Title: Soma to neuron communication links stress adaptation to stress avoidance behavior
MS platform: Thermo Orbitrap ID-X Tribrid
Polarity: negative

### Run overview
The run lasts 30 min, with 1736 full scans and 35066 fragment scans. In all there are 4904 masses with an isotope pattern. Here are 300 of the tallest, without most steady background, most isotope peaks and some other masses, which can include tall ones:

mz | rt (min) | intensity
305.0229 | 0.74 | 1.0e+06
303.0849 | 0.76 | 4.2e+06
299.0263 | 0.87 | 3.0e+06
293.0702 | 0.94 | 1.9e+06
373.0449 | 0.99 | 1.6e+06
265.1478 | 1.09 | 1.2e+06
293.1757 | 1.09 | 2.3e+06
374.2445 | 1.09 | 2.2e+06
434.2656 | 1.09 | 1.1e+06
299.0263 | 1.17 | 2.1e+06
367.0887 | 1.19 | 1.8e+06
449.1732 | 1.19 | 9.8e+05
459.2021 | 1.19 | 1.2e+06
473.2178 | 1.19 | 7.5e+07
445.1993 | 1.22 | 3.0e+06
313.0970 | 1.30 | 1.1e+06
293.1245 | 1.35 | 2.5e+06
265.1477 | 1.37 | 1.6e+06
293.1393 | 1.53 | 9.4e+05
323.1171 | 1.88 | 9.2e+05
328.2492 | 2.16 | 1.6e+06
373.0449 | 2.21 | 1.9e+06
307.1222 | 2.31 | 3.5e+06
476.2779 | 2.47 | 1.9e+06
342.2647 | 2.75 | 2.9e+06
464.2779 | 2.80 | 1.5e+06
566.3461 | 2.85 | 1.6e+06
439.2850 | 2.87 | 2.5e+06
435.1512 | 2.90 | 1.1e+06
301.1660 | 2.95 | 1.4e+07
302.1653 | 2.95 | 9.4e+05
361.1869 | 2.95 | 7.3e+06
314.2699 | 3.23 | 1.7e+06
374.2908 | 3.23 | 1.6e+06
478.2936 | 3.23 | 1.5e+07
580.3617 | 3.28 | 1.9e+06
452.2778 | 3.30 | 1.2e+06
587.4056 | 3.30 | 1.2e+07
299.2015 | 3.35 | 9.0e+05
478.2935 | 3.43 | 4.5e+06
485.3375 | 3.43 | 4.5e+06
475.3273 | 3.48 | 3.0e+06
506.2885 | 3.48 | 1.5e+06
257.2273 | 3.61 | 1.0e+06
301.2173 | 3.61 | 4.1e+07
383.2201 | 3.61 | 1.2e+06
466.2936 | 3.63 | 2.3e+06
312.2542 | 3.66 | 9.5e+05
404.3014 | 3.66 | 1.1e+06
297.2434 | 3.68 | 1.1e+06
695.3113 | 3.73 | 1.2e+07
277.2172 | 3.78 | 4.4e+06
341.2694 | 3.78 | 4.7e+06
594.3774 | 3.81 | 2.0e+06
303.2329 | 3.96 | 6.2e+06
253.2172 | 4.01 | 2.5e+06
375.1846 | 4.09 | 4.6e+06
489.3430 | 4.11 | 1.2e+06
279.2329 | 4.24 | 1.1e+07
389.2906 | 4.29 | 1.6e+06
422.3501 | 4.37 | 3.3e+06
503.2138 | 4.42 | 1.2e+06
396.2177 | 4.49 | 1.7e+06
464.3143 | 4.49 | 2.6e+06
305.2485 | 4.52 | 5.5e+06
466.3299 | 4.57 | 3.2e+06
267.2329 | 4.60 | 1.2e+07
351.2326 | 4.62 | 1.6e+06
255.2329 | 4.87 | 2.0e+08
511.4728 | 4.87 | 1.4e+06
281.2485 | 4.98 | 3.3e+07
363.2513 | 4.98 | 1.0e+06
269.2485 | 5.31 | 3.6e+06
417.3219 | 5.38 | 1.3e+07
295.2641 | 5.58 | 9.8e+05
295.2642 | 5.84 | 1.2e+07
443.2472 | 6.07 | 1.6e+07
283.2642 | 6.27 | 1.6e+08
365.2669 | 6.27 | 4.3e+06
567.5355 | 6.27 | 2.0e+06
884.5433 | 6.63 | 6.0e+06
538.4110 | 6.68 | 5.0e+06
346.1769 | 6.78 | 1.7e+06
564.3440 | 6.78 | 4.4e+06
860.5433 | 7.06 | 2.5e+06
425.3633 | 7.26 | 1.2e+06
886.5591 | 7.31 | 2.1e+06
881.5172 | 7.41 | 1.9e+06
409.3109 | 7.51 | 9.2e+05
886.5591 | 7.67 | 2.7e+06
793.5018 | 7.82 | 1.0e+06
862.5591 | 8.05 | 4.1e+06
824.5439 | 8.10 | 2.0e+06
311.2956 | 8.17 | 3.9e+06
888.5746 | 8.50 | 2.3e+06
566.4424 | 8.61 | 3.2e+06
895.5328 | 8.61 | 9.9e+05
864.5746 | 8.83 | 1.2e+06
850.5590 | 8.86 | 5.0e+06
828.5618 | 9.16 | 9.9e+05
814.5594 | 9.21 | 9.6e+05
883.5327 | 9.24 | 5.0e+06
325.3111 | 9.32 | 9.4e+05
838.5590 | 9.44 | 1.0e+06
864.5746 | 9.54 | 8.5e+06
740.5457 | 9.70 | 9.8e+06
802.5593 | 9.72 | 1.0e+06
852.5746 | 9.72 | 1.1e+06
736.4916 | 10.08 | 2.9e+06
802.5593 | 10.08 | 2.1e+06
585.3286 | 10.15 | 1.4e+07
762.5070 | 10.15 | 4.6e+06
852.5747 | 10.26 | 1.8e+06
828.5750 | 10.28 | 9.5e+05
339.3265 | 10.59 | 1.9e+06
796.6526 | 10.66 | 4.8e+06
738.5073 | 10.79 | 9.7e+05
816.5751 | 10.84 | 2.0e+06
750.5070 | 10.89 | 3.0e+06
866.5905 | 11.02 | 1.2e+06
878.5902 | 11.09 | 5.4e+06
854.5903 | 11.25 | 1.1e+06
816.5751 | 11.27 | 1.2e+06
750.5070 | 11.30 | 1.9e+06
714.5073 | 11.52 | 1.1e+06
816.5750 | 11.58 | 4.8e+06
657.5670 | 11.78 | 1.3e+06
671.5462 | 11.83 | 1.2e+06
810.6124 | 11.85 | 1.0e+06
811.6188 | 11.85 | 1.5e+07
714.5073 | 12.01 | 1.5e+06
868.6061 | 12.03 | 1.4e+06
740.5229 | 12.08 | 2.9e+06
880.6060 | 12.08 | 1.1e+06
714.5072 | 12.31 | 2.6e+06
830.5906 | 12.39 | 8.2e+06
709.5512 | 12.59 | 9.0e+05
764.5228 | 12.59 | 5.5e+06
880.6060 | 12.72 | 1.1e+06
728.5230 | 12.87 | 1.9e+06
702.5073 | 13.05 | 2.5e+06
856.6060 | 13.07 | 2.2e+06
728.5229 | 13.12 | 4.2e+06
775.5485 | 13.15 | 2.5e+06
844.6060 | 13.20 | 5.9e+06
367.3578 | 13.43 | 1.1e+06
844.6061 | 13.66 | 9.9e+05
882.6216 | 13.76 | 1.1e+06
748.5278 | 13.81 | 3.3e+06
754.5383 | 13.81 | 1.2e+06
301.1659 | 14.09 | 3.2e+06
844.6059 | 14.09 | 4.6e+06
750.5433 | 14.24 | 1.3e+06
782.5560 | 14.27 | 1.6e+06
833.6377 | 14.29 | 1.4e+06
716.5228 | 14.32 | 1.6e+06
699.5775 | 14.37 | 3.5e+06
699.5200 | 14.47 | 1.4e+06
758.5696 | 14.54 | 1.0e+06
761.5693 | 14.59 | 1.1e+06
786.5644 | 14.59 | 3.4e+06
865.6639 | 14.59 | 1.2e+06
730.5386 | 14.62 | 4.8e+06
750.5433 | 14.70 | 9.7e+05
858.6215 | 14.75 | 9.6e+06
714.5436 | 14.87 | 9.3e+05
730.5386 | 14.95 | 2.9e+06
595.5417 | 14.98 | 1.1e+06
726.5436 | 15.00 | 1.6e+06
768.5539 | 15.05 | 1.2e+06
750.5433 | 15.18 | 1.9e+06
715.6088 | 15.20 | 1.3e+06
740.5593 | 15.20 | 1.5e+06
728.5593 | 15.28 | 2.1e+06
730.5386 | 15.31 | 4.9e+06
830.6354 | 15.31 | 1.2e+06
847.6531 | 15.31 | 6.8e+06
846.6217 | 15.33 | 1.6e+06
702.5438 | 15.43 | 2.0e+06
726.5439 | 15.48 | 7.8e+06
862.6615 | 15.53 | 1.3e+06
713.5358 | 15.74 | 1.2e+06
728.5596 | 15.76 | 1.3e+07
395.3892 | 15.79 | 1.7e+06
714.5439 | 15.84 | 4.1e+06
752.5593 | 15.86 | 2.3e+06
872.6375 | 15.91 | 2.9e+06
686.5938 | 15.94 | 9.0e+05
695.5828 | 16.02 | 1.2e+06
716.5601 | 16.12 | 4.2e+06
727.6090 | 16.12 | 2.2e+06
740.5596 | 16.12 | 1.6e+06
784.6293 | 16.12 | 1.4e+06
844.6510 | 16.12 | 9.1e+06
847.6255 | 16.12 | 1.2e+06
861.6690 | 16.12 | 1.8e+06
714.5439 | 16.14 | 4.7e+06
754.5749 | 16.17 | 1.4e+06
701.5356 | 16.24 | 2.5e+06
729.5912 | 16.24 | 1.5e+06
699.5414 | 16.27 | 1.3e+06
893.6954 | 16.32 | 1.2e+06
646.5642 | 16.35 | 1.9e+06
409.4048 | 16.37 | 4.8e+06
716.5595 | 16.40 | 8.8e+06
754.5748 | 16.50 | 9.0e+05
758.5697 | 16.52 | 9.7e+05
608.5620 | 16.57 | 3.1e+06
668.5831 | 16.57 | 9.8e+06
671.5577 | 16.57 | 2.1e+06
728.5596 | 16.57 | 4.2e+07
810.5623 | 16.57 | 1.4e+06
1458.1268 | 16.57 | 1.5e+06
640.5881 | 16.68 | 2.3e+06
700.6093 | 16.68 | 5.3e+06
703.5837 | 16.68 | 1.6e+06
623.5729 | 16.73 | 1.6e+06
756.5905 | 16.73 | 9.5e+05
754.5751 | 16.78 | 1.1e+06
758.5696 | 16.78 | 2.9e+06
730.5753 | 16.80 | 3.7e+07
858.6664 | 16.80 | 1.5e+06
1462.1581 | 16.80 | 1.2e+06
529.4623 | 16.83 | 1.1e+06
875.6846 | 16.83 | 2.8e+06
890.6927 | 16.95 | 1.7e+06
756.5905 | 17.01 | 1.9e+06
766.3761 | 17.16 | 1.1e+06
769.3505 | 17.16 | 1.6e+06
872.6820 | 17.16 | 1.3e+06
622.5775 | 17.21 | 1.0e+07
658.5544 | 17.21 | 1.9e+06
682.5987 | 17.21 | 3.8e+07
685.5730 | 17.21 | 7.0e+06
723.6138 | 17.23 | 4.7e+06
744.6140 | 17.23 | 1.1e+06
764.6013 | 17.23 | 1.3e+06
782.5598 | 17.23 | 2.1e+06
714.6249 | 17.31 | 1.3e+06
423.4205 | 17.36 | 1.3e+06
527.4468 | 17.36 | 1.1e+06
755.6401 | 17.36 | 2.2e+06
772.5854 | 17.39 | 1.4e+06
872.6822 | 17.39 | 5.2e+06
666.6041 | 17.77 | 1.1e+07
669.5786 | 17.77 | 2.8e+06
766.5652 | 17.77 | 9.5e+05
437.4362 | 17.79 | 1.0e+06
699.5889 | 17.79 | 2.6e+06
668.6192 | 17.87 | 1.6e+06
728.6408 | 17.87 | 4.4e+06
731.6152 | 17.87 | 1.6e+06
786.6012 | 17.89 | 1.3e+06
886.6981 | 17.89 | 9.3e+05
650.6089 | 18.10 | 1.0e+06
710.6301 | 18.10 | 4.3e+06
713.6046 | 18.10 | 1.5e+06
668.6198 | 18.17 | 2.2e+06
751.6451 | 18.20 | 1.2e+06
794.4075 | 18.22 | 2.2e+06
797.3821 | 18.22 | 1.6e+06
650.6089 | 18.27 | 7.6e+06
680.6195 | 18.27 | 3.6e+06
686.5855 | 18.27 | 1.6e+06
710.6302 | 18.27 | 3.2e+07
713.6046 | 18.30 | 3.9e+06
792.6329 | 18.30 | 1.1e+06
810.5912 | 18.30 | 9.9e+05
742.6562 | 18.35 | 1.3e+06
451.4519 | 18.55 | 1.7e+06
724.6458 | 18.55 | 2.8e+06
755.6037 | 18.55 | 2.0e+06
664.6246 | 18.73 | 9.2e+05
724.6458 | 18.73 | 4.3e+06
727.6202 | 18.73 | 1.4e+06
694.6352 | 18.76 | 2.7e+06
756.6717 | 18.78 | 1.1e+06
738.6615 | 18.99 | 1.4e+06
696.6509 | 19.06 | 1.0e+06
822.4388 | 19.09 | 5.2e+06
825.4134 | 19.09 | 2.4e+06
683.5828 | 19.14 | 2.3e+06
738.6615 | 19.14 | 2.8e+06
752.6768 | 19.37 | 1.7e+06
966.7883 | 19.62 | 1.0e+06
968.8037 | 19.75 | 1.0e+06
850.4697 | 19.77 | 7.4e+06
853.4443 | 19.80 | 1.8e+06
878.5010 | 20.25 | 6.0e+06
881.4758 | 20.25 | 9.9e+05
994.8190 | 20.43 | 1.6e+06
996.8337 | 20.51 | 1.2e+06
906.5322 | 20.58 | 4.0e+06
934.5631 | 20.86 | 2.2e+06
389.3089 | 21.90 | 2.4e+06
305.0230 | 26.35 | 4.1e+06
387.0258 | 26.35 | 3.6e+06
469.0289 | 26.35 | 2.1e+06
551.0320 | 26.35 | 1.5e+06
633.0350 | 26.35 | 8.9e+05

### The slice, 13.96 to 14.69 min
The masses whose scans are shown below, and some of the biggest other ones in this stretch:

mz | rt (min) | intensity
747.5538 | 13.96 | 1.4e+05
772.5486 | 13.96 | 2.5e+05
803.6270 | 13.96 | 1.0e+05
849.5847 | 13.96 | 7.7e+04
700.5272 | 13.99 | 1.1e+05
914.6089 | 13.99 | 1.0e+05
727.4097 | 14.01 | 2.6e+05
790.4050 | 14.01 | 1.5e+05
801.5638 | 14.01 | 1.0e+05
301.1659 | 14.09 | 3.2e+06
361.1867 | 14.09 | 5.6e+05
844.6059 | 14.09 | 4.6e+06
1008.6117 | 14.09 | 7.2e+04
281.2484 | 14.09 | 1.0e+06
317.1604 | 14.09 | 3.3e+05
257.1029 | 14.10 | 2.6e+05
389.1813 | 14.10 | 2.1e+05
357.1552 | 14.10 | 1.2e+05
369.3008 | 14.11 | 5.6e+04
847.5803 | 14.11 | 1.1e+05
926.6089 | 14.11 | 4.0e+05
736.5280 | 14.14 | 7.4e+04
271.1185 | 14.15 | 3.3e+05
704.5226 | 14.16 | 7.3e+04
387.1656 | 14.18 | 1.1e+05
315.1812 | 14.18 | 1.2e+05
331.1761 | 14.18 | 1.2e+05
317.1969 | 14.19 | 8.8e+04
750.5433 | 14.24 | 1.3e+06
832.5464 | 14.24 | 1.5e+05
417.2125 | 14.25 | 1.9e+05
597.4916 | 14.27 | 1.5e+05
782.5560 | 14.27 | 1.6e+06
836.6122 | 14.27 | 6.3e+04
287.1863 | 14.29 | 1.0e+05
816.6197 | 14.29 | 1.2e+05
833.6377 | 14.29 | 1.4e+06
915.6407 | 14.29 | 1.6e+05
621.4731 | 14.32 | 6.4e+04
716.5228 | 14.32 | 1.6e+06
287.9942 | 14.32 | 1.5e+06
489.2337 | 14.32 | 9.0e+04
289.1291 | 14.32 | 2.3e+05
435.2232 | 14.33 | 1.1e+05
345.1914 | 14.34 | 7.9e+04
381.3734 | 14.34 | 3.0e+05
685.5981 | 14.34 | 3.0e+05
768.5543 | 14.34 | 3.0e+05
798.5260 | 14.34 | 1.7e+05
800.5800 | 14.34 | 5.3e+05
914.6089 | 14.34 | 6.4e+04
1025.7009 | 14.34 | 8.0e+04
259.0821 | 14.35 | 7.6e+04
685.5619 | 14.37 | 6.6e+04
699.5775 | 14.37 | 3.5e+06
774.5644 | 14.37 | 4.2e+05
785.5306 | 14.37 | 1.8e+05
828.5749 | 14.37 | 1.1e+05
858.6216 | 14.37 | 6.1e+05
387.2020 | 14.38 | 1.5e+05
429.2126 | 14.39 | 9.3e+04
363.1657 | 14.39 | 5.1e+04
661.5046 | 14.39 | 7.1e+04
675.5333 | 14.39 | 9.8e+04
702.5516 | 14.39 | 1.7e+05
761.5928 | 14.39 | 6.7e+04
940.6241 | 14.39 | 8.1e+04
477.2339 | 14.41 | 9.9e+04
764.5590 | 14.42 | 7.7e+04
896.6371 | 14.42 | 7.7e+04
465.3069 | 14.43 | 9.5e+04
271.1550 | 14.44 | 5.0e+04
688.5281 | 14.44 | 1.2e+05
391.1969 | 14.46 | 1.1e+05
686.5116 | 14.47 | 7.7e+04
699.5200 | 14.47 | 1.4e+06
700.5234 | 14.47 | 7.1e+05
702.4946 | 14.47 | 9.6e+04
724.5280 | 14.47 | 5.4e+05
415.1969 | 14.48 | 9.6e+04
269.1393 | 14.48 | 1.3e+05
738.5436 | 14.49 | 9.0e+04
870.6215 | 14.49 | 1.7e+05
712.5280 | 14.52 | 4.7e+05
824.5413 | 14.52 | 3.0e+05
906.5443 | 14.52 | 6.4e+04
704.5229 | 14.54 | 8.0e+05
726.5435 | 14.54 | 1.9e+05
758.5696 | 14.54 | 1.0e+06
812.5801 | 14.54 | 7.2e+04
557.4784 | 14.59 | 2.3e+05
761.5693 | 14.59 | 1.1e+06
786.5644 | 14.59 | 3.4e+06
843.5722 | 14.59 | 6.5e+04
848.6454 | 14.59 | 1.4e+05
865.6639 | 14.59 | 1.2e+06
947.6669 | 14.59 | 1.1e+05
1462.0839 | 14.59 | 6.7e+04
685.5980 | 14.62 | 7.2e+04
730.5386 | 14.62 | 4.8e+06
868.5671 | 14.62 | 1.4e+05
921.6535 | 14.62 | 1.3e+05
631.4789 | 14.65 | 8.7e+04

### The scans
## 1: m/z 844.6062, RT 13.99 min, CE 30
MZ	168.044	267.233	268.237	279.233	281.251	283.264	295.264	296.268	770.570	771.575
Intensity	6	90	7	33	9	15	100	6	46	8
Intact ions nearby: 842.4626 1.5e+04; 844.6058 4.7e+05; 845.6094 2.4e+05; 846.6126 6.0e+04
PC 17:1_19:1, C44H84NO8P, [M+CH3COO]-; phosphatidylcholine by its class-specific fragments.
Peak formulas, by exact mass:
  770.570 C43H81NO8P- (C3H6O2 lost)
  295.264 C19H35O2-
  283.264 C18H35O2-
  279.233 C18H31O2-
  267.233 C17H31O2-
  168.044 C4H11NO4P-

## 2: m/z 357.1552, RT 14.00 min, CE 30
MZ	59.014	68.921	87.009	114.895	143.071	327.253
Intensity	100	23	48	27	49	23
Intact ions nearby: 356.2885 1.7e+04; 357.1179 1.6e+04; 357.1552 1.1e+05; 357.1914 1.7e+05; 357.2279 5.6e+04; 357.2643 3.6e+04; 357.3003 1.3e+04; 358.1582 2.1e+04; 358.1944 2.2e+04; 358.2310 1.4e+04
The ion is C17H25O8-. (p = 0.96).
Peak formulas, by exact mass:
  143.071 C7H11O3-
  87.009 C3H3O3-
  59.014 C2H3O2-

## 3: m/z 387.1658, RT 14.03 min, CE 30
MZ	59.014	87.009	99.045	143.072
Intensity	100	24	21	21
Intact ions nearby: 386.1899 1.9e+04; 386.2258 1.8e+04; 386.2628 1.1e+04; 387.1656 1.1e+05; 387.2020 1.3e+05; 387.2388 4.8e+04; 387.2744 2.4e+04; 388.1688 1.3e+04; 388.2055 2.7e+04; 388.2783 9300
The ion is C18H27O9-. (p = 0.99).
Peak formulas, by exact mass:
  143.072 C7H11O3-
  99.045 C5H7O2-
  87.009 C3H3O3-
  59.014 C2H3O2-

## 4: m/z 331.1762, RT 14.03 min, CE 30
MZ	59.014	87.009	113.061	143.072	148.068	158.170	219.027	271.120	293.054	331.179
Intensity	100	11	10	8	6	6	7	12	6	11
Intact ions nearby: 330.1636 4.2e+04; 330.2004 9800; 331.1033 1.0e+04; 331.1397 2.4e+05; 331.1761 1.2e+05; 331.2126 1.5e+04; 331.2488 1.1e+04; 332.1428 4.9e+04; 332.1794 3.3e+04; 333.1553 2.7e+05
The ion is C16H27O7-. (p = 0.98).
Peak formulas, by exact mass:
  331.179 precursor
  143.072 C7H11O3-
  113.061 C6H9O2-
  87.009 C3H3O3-
  59.014 C2H3O2-

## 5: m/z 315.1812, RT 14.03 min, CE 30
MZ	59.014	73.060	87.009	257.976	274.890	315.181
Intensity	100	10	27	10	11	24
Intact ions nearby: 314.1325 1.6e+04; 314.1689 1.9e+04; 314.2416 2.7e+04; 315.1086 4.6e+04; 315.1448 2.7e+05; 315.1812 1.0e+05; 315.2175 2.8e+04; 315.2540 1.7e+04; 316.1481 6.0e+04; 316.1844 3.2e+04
The ion is C16H27O6-. (p = 0.93).
Peak formulas, by exact mass:
  315.181 precursor
  87.009 C3H3O3-
  59.014 C2H3O2-

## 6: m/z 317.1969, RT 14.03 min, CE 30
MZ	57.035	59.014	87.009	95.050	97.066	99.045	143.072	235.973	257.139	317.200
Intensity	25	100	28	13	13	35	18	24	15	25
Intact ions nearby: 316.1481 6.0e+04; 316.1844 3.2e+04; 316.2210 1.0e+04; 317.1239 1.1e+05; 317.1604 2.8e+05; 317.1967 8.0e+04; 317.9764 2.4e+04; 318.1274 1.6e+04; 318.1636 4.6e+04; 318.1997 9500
The ion is C16H29O6-. (p = 0.98).
Peak formulas, by exact mass:
  317.200 precursor
  257.139 C13H21O5- (C3H8O lost)
  143.072 C7H11O3-
  99.045 C5H7O2-
  97.066 C6H9O-
  95.050 C6H7O-
  87.009 C3H3O3-
  59.014 C2H3O2-
  57.035 C3H5O-

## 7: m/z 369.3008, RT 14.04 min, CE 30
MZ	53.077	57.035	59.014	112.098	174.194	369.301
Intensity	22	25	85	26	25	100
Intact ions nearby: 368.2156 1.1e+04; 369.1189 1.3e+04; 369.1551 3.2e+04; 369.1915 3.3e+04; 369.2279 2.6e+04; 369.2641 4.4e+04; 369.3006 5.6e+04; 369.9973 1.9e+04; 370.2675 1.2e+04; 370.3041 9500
The ion is C22H41O4-. (p = 0.98).
Peak formulas, by exact mass:
  369.301 precursor
  59.014 C2H3O2-
  57.035 C3H5O-

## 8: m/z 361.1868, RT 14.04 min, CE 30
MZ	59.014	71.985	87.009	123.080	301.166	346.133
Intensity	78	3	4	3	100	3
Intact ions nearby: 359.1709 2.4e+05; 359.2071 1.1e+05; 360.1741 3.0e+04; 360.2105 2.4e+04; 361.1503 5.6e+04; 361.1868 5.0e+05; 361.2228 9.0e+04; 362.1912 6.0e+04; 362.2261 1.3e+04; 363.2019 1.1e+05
The ion is C17H29O8-. (p = 0.94).
Peak formulas, by exact mass:
  301.166 C15H25O6- (C2H4O2 lost)
  87.009 C3H3O3-
  59.014 C2H3O2-

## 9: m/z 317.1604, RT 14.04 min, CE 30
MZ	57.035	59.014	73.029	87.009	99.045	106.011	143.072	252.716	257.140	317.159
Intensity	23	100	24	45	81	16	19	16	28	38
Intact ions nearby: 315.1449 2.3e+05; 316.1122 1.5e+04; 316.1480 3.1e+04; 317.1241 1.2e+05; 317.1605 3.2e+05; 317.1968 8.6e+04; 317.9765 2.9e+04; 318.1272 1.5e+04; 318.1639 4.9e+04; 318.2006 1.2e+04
The ion is C15H25O7-. (p = 0.92).
Peak formulas, by exact mass:
  317.159 precursor
  257.140 C13H21O5- (C2H4O2 lost)
  143.072 C7H11O3-
  99.045 C5H7O2-
  87.009 C3H3O3-
  73.029 C3H5O2-
  59.014 C2H3O2-
  57.035 C3H5O-

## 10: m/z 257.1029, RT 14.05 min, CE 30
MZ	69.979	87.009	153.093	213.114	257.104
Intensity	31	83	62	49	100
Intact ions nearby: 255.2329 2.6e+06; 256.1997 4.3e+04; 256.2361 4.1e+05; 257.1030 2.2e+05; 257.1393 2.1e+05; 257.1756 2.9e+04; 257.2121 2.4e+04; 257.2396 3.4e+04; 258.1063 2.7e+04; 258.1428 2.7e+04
The ion is C12H17O6-. (p = 0.98).
Ranked candidates for C12H18O6 [M-H]-:
  6-carboxyoxyoct-7-enyl ethenyl carbonate, C=COC(=O)OCCCCCC(C=C)OC(=O)O 9%
  2,7-diacetyloctanedioic acid, CC(=O)C(CCCCC(C(C)=O)C(=O)O)C(=O)O 4%
  Hexylitaconic acid E, C=C(C(=O)O)C(CCCCCOC(C)=O)C(=O)O 4%
  not listed 83%
Peak formulas, by exact mass:
  257.104 precursor
  153.093 C9H13O2-
  87.009 C3H3O3-

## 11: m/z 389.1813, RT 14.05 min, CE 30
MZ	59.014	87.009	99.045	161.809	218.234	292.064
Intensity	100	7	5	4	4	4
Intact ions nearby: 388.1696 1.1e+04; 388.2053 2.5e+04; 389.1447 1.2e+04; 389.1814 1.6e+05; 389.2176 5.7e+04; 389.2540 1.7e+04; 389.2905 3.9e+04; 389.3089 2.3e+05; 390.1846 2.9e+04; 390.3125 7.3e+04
The ion is C18H29O9-. (p = 0.98).
Peak formulas, by exact mass:
  99.045 C5H7O2-
  87.009 C3H3O3-
  59.014 C2H3O2-

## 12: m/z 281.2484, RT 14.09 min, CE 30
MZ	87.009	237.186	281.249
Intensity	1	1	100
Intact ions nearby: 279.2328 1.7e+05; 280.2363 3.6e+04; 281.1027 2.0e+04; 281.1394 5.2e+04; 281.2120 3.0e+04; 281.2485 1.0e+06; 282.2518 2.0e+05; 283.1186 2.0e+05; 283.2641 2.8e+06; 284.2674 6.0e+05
The ion is C18H33O2-. This ion alone may not settle the call. (p = 0.96).
Peak formulas, by exact mass:
  281.249 precursor
  237.186 C15H25O2- (C3H8 lost)

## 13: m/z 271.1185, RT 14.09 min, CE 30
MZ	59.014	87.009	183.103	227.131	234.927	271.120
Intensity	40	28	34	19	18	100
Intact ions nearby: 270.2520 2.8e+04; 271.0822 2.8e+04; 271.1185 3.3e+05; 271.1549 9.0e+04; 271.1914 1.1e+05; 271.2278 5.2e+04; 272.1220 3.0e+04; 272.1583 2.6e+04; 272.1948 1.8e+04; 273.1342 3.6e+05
The ion is C13H19O6-. (p = 0.99).
Peak formulas, by exact mass:
  271.120 precursor
  183.103 C10H15O3- (C3H4O3 lost)
  87.009 C3H3O3-
  59.014 C2H3O2-

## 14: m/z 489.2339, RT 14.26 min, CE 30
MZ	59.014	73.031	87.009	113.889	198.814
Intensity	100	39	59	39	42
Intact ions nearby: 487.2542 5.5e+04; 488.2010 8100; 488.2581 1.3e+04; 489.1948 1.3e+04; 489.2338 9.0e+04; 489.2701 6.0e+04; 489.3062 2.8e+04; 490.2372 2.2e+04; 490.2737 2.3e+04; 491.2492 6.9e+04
The ion is C23H37O11-. (p = 0.90).
Peak formulas, by exact mass:
  87.009 C3H3O3-
  59.014 C2H3O2-

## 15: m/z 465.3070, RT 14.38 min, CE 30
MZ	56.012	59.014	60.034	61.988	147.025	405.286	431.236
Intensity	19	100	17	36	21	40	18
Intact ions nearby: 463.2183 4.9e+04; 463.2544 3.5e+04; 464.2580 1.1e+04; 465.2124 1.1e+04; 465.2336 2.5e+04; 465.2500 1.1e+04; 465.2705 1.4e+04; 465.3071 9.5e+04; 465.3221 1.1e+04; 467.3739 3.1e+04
Mass differences fit C2H4O2 to 405.286.

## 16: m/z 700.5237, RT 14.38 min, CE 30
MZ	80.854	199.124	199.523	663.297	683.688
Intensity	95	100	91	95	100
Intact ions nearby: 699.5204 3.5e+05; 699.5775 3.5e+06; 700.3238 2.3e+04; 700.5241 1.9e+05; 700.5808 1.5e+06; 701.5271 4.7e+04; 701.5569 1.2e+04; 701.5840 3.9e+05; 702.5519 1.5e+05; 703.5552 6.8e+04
Best ion formula, uncertain: C43H71O7-. The selected precursor is its M+1 isotope peak. The spectrum may be mixed.

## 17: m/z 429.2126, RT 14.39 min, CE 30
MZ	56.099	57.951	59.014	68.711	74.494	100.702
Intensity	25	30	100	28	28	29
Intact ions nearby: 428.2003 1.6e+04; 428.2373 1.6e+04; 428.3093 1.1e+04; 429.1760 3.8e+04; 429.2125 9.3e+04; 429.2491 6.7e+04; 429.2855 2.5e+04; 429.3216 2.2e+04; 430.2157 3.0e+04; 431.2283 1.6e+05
Best ion formula, uncertain: C21H33O9-. This scan alone may not settle the call. Some main peaks are unassigned, so the spectrum may be mixed. The spectrum may be mixed.

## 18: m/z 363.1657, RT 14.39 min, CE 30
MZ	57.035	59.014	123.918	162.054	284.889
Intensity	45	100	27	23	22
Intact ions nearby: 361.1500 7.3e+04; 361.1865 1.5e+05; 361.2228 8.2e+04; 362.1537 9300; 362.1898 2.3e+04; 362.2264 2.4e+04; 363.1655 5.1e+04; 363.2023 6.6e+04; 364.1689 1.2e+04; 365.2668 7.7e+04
Best ion formula, uncertain: C16H27O9-. (p = 0.54) The spectrum may be mixed.
Peak formulas, by exact mass:
  59.014 C2H3O2-
  57.035 C3H5O-

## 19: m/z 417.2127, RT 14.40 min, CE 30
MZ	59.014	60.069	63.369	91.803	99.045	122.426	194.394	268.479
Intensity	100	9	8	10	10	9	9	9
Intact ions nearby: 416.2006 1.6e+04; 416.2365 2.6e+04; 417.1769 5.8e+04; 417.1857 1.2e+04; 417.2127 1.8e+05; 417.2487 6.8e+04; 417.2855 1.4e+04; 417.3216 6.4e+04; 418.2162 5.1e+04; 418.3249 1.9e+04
Best ion formula, uncertain: C20H33O9-. (p = 0.85) The spectrum may be mixed.
Peak formulas, by exact mass:
  99.045 C5H7O2-
  59.014 C2H3O2-

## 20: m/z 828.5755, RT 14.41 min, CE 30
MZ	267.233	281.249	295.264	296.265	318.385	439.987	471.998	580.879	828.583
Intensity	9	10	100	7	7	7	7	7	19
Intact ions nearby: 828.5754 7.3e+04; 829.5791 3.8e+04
Best ion formula, uncertain: C45H83NO10P-. (p = 0.71).
Peak formulas, by exact mass:
  828.583 precursor
  295.264 C19H35O2-
  281.249 C18H33O2-
  267.233 C17H31O2-

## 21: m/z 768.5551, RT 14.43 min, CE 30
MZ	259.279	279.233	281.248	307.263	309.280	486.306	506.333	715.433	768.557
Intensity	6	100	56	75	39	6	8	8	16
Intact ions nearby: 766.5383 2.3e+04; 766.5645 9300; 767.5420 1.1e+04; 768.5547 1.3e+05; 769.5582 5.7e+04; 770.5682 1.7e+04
Likely formula C43H80NO8P ([M-H]-, ion C43H79NO8P-). (p = 0.96). Class: Glycerophospholipids.
Peak formulas, by exact mass:
  768.557 precursor
  309.280 C20H37O2-
  307.263 C20H35O2-
  281.248 C18H33O2-
  279.233 C18H31O2-

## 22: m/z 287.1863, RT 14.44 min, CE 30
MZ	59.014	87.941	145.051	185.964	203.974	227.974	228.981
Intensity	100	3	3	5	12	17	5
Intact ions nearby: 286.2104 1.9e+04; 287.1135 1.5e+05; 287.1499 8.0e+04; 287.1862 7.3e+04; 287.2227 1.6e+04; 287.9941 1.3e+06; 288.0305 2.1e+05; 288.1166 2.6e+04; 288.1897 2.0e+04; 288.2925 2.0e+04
Best ion formula, uncertain: C15H27O5-. This ion alone may not settle the call. (p = 0.73) The spectrum may be mixed.
Peak formulas, by exact mass:
  59.014 C2H3O2-

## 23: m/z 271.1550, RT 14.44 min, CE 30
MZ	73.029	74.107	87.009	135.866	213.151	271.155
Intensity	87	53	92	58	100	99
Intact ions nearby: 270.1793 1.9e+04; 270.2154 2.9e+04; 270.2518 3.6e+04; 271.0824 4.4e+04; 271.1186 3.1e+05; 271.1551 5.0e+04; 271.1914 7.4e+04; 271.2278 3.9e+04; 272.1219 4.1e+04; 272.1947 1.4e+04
Best ion formula, uncertain: C14H23O5-. The spectrum may be mixed.

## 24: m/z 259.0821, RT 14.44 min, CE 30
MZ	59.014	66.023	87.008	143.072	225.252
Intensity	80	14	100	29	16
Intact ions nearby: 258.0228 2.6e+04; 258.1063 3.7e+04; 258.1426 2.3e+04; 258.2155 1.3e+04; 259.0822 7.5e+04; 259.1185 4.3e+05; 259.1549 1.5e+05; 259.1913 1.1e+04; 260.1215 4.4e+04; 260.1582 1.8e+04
Likely formula C11H16O7 ([M-H]-, ion C11H15O7-). (p = 0.72) The spectrum may be mixed.
Ranked candidates for C11H16O7 [M-H]-:
  CC(=O)C1(O)OC(C)C(O)(C(C)=O)C1(O)C(C)=O 18%
  CC(=O)OC1C(C)OC(O)(C(C)=O)C1(O)C(C)=O 15%
  CC(=O)OC1C(C)OC(O)(C(C)=O)C1OC(C)=O 6%
  not listed 61%
Peak formulas, by exact mass:
  143.072 C7H11O3-
  87.008 C3H3O3-
  59.014 C2H3O2-

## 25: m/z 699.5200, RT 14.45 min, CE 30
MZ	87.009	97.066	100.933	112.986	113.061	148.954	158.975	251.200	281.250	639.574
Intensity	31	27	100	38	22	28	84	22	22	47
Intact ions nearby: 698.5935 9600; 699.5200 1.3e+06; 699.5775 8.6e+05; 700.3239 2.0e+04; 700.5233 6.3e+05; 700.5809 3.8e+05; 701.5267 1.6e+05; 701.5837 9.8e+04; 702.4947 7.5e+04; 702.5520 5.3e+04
Reads as inorganic or metal-containing ion. (p = 0.80)

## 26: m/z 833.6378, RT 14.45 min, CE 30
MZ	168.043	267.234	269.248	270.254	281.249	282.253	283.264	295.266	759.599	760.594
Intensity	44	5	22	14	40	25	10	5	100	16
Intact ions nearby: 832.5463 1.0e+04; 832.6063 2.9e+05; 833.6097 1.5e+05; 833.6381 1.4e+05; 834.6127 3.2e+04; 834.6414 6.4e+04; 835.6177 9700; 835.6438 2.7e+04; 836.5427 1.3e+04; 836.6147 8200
Best ion formula, uncertain: C45H90N2O9P-. The spectrum may be mixed.

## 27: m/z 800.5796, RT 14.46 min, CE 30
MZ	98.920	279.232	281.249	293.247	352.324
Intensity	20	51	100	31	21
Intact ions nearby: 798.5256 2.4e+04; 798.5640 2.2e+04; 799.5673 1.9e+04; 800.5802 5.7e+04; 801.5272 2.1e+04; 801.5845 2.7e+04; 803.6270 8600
Best ion formula, uncertain: C44H83NO9P-. (p = 0.85). Class: Glycerophospholipids.
Ranked candidates for C44H84NO9P [M-H]-:
  CCCCCCC=CCCCCCCCCCC(=O)OC(COC(=O)CCCCCCCCCCCCCC)COP(=O)(O)OCCNC(=O)CCCCC 4%
  CCCCCCCCCCCC=CCCCCC(=O)OC(COC(=O)CC)COP(=O)(O)OCCNC(=O)CCCCCCCCCCCCCCCCC 4%
  CCCCCCC=CCCCCCCCCCC(=O)OC(COC(=O)CCCCCCCCCCCC)COP(=O)(O)OCCNC(=O)CCCCCCC 3%
  CCCCCCCCC=CCCCCCCCC(=O)OC(COC(=O)CCCCCCCCCCCCCC)COP(=O)(O)OCCNC(=O)CCCCC 3%
  CCCCCCCCC=CCCCCCCCC(=O)OC(COC(=O)CCCCCCCCCCCC)COP(=O)(O)OCCNC(=O)CCCCCCC 3%
  not listed 83%
Peak formulas, by exact mass:
  281.249 C18H33O2-
  279.232 C18H31O2-

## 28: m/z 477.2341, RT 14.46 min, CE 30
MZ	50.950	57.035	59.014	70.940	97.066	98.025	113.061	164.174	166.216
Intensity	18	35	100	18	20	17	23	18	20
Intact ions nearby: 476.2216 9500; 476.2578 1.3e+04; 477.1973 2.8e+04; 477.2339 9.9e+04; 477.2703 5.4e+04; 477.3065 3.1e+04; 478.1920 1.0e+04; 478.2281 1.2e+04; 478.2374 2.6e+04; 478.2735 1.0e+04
Best ion formula, uncertain: C22H37O11-. (p = 0.68) The spectrum may be mixed.
Peak formulas, by exact mass:
  113.061 C6H9O2-
  97.066 C6H9O-
  59.014 C2H3O2-
  57.035 C3H5O-

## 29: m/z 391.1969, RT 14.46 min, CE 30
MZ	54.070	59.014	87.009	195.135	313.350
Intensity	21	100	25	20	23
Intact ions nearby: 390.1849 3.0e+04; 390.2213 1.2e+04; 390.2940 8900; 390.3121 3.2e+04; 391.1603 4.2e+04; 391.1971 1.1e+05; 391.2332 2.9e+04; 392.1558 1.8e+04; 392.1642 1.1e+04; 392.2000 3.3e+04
Best ion formula, uncertain: C18H31O9-. (p = 0.78).
Peak formulas, by exact mass:
  87.009 C3H3O3-
  59.014 C2H3O2-

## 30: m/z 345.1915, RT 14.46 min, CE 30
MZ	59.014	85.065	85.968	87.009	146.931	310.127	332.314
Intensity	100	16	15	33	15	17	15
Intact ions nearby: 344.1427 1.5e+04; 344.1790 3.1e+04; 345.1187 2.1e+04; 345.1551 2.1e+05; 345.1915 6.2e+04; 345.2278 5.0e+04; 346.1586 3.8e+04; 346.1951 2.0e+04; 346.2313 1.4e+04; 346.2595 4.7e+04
Best ion formula, uncertain: C17H29O7-. (p = 0.65) The spectrum may be mixed.
Peak formulas, by exact mass:
  87.009 C3H3O3-
  85.065 C5H9O-
  59.014 C2H3O2-

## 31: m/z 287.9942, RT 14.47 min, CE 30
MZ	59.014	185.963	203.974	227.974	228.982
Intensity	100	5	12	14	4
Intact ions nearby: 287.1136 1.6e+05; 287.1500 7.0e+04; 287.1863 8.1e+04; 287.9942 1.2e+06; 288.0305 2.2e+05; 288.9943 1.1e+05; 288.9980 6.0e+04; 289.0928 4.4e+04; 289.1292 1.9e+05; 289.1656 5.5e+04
Mass differences fit C2H4O2 to 227.974. Tentative formulas, best first: C8H8N3O5P2- 0.68; C6H11NO8PS- 0.24. If right, neutral C8H9N3O5P2, [M-H]-. Under C8H8N3O5P2-: fragments: 227.974 C6H4N3O3P2-, 203.974 C4H4N3O3P2-, 59.014 C2H3O2-.

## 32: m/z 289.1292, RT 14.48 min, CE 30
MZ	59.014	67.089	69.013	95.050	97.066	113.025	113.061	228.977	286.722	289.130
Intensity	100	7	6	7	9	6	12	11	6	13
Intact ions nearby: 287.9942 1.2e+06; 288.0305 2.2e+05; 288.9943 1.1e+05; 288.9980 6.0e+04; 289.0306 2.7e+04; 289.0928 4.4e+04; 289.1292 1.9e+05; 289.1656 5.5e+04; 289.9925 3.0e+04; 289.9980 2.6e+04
Best ion formula, uncertain: C13H21O7-. (p = 0.80) The spectrum may be mixed.
Peak formulas, by exact mass:
  289.130 precursor
  113.061 C6H9O2-
  113.025 C5H5O3-
  97.066 C6H9O-
  95.050 C6H7O-
  59.014 C2H3O2-

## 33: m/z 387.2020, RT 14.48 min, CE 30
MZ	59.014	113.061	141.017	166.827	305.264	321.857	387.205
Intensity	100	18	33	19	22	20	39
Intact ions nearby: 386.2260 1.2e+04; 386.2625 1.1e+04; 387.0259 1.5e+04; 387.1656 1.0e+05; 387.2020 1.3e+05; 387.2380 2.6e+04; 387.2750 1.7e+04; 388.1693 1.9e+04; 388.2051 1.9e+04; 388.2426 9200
Best ion formula, uncertain: C19H31O8-. (p = 0.67) The spectrum may be mixed.
Peak formulas, by exact mass:
  387.205 precursor
  113.061 C6H9O2-
  59.014 C2H3O2-

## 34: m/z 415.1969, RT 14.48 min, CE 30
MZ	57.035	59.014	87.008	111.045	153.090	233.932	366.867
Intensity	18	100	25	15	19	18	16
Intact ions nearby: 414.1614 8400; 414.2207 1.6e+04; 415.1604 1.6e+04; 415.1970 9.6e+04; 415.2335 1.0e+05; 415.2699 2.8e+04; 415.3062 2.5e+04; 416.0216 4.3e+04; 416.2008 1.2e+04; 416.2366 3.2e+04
The ion is C20H31O9-. This scan alone may not settle the call. (p = 0.94) The spectrum may be mixed.
Peak formulas, by exact mass:
  111.045 C6H7O2-
  87.008 C3H3O3-
  59.014 C2H3O2-
  57.035 C3H5O-

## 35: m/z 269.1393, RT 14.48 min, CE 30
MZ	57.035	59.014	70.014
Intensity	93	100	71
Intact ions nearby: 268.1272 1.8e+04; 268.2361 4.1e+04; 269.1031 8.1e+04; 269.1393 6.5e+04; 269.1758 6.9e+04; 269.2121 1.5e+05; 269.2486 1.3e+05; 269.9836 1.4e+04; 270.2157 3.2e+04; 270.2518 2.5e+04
Best ion formula, uncertain: C14H21O5-. (p = 0.90) The spectrum may be mixed.
Peak formulas, by exact mass:
  59.014 C2H3O2-
  57.035 C3H5O-

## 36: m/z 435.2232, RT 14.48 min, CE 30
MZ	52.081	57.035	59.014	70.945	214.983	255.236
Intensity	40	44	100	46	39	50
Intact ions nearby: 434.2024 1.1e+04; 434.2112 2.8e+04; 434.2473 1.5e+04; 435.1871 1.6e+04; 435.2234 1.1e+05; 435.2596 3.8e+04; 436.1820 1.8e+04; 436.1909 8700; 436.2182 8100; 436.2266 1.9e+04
Best ion formula, uncertain: C20H35O10-. This scan alone may not settle the call. (p = 0.88).
Peak formulas, by exact mass:
  59.014 C2H3O2-
  57.035 C3H5O-

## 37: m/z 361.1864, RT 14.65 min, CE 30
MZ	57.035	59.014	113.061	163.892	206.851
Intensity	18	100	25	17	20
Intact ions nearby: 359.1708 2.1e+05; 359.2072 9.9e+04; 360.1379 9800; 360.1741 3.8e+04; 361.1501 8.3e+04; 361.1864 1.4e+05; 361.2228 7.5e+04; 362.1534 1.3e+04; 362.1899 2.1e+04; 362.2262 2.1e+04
The ion is C17H29O8-. (p = 0.95).
Peak formulas, by exact mass:
  113.061 C6H9O2-
  59.014 C2H3O2-
  57.035 C3H5O-

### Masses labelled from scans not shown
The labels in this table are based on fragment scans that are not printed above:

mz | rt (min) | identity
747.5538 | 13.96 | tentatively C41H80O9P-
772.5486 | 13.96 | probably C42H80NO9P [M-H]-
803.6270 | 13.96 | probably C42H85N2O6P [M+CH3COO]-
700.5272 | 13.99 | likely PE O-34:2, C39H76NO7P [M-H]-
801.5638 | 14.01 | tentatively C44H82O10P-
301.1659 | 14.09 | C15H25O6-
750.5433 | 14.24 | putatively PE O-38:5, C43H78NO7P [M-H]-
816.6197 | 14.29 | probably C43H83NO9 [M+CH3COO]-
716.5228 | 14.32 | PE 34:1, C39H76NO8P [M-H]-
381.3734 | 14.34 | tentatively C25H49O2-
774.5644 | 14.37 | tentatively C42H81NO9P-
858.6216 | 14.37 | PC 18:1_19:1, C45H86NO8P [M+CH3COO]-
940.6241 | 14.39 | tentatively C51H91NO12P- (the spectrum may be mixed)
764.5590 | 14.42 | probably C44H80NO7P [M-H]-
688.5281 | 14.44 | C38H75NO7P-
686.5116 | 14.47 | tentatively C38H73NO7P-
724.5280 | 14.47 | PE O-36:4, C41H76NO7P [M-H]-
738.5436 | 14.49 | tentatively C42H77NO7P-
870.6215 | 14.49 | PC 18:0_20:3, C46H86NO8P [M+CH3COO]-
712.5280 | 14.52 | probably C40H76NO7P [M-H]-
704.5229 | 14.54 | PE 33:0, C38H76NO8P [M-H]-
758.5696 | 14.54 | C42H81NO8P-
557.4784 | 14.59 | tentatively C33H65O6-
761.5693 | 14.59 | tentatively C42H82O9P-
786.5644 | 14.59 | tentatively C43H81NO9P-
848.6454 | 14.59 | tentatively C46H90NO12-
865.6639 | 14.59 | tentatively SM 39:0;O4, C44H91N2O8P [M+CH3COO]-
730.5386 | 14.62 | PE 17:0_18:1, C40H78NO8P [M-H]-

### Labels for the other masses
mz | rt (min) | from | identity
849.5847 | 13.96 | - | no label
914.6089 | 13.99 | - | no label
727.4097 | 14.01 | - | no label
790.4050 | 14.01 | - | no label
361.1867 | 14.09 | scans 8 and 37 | C17H29O8-
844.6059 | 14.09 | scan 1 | PC 17:1_19:1, C44H84NO8P [M+CH3COO]-
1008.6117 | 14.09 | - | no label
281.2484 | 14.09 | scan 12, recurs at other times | probably C18H33O2- (perhaps background, or a peak's tail)
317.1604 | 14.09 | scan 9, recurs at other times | C15H25O7- (perhaps background, or a peak's tail)
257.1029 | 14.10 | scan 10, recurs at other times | C12H17O6- (perhaps background, or a peak's tail)
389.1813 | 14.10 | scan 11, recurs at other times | C18H29O9- (perhaps background, or a peak's tail)
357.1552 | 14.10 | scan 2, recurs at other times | C17H25O8- (perhaps background, or a peak's tail)
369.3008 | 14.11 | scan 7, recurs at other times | C22H41O4- (perhaps background, or a peak's tail)
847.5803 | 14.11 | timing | probably [M+NO3]- of the molecule that gives 844.6059 (PC 17:1_19:1)
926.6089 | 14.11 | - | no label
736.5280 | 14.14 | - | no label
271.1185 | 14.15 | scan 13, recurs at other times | C13H19O6- (perhaps background, or a peak's tail)
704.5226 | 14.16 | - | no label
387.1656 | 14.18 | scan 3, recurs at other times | C18H27O9- (perhaps background, or a peak's tail)
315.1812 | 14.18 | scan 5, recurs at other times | C16H27O6- (perhaps background, or a peak's tail)
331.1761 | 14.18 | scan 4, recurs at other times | C16H27O7- (perhaps background, or a peak's tail)
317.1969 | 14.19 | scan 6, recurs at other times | C16H29O6- (perhaps background, or a peak's tail)
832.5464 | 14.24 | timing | probably [M-H+CH3COONa]- of the molecule that gives 750.5433 (putatively PE O-38:5)
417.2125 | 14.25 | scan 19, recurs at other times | tentatively C20H33O9- (the spectrum may be mixed) (perhaps background, or a peak's tail)
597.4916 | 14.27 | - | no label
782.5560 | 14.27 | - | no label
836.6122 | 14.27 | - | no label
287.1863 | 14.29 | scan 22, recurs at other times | tentatively C15H27O5- (the spectrum may be mixed) (perhaps background, or a peak's tail)
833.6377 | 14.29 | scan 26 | tentatively C45H90N2O9P- (the spectrum may be mixed)
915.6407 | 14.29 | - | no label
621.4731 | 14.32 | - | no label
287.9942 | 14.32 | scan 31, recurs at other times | no label (perhaps background, or a peak's tail)
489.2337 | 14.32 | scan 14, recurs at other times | C23H37O11- (perhaps background, or a peak's tail)
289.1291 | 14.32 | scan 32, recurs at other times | tentatively C13H21O7- (the spectrum may be mixed) (perhaps background, or a peak's tail)
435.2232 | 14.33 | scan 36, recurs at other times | tentatively C20H35O10- (perhaps background, or a peak's tail)
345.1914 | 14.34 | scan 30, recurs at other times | tentatively C17H29O7- (the spectrum may be mixed) (perhaps background, or a peak's tail)
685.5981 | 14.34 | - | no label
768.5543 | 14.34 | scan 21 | probably C43H80NO8P [M-H]-
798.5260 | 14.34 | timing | probably [M-H+CH3COONa]- of the molecule that gives 716.5228 (PE 34:1)
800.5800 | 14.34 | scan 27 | tentatively C44H83NO9P-
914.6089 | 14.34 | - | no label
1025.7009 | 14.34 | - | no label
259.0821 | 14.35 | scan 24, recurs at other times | probably C11H16O7 [M-H]- (the spectrum may be mixed) (perhaps background, or a peak's tail)
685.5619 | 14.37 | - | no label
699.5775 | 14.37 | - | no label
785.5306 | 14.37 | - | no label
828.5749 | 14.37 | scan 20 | tentatively C45H83NO10P-
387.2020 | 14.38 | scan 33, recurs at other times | tentatively C19H31O8- (the spectrum may be mixed) (perhaps background, or a peak's tail)
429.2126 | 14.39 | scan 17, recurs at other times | tentatively C21H33O9- (the spectrum may be mixed) (perhaps background, or a peak's tail)
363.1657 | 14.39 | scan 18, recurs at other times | tentatively C16H27O9- (the spectrum may be mixed) (perhaps background, or a peak's tail)
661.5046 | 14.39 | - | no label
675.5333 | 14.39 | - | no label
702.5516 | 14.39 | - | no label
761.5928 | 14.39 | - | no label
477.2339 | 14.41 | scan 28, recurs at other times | tentatively C22H37O11- (the spectrum may be mixed) (perhaps background, or a peak's tail)
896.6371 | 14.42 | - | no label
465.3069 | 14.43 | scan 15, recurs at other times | no label (perhaps background, or a peak's tail)
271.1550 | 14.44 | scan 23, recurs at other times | tentatively C14H23O5- (the spectrum may be mixed) (perhaps background, or a peak's tail)
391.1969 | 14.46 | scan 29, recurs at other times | tentatively C18H31O9- (perhaps background, or a peak's tail)
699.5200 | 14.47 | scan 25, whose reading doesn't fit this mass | no label
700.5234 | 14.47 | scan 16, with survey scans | probably an isotope peak of 699.5200
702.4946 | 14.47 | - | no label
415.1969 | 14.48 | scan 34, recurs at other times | probably C20H31O9- (the spectrum may be mixed) (perhaps background, or a peak's tail)
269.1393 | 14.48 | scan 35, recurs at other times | tentatively C14H21O5- (the spectrum may be mixed) (perhaps background, or a peak's tail)
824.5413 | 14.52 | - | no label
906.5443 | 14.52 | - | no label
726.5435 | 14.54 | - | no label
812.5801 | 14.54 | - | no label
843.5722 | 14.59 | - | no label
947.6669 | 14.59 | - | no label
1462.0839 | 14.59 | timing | probably [2M-H]- of the molecule that gives 730.5386 (PE 17:0_18:1)
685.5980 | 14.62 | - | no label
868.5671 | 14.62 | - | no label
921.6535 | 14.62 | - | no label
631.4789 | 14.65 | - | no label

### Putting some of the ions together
- At 14.09 min, 2 masses probably come from one molecule, PC 17:1_19:1 (C44H84NO8P): 844.6059 [M+CH3COO]- and 847.5803 [M+NO3]-.
- At 14.24 min, 2 masses probably come from one molecule, putatively PE O-38:5 (C43H78NO7P): 750.5433 [M-H]- and 832.5464 [M-H+CH3COONa]-.
- At 14.32 min, 2 masses probably come from one molecule, PE 34:1 (C39H76NO8P): 716.5228 [M-H]- and 798.5260 [M-H+CH3COONa]-.
- At 14.62 min, 2 masses probably come from one molecule, PE 17:0_18:1 (C40H78NO8P): 730.5386 [M-H]- and 1462.0839 [2M-H]-.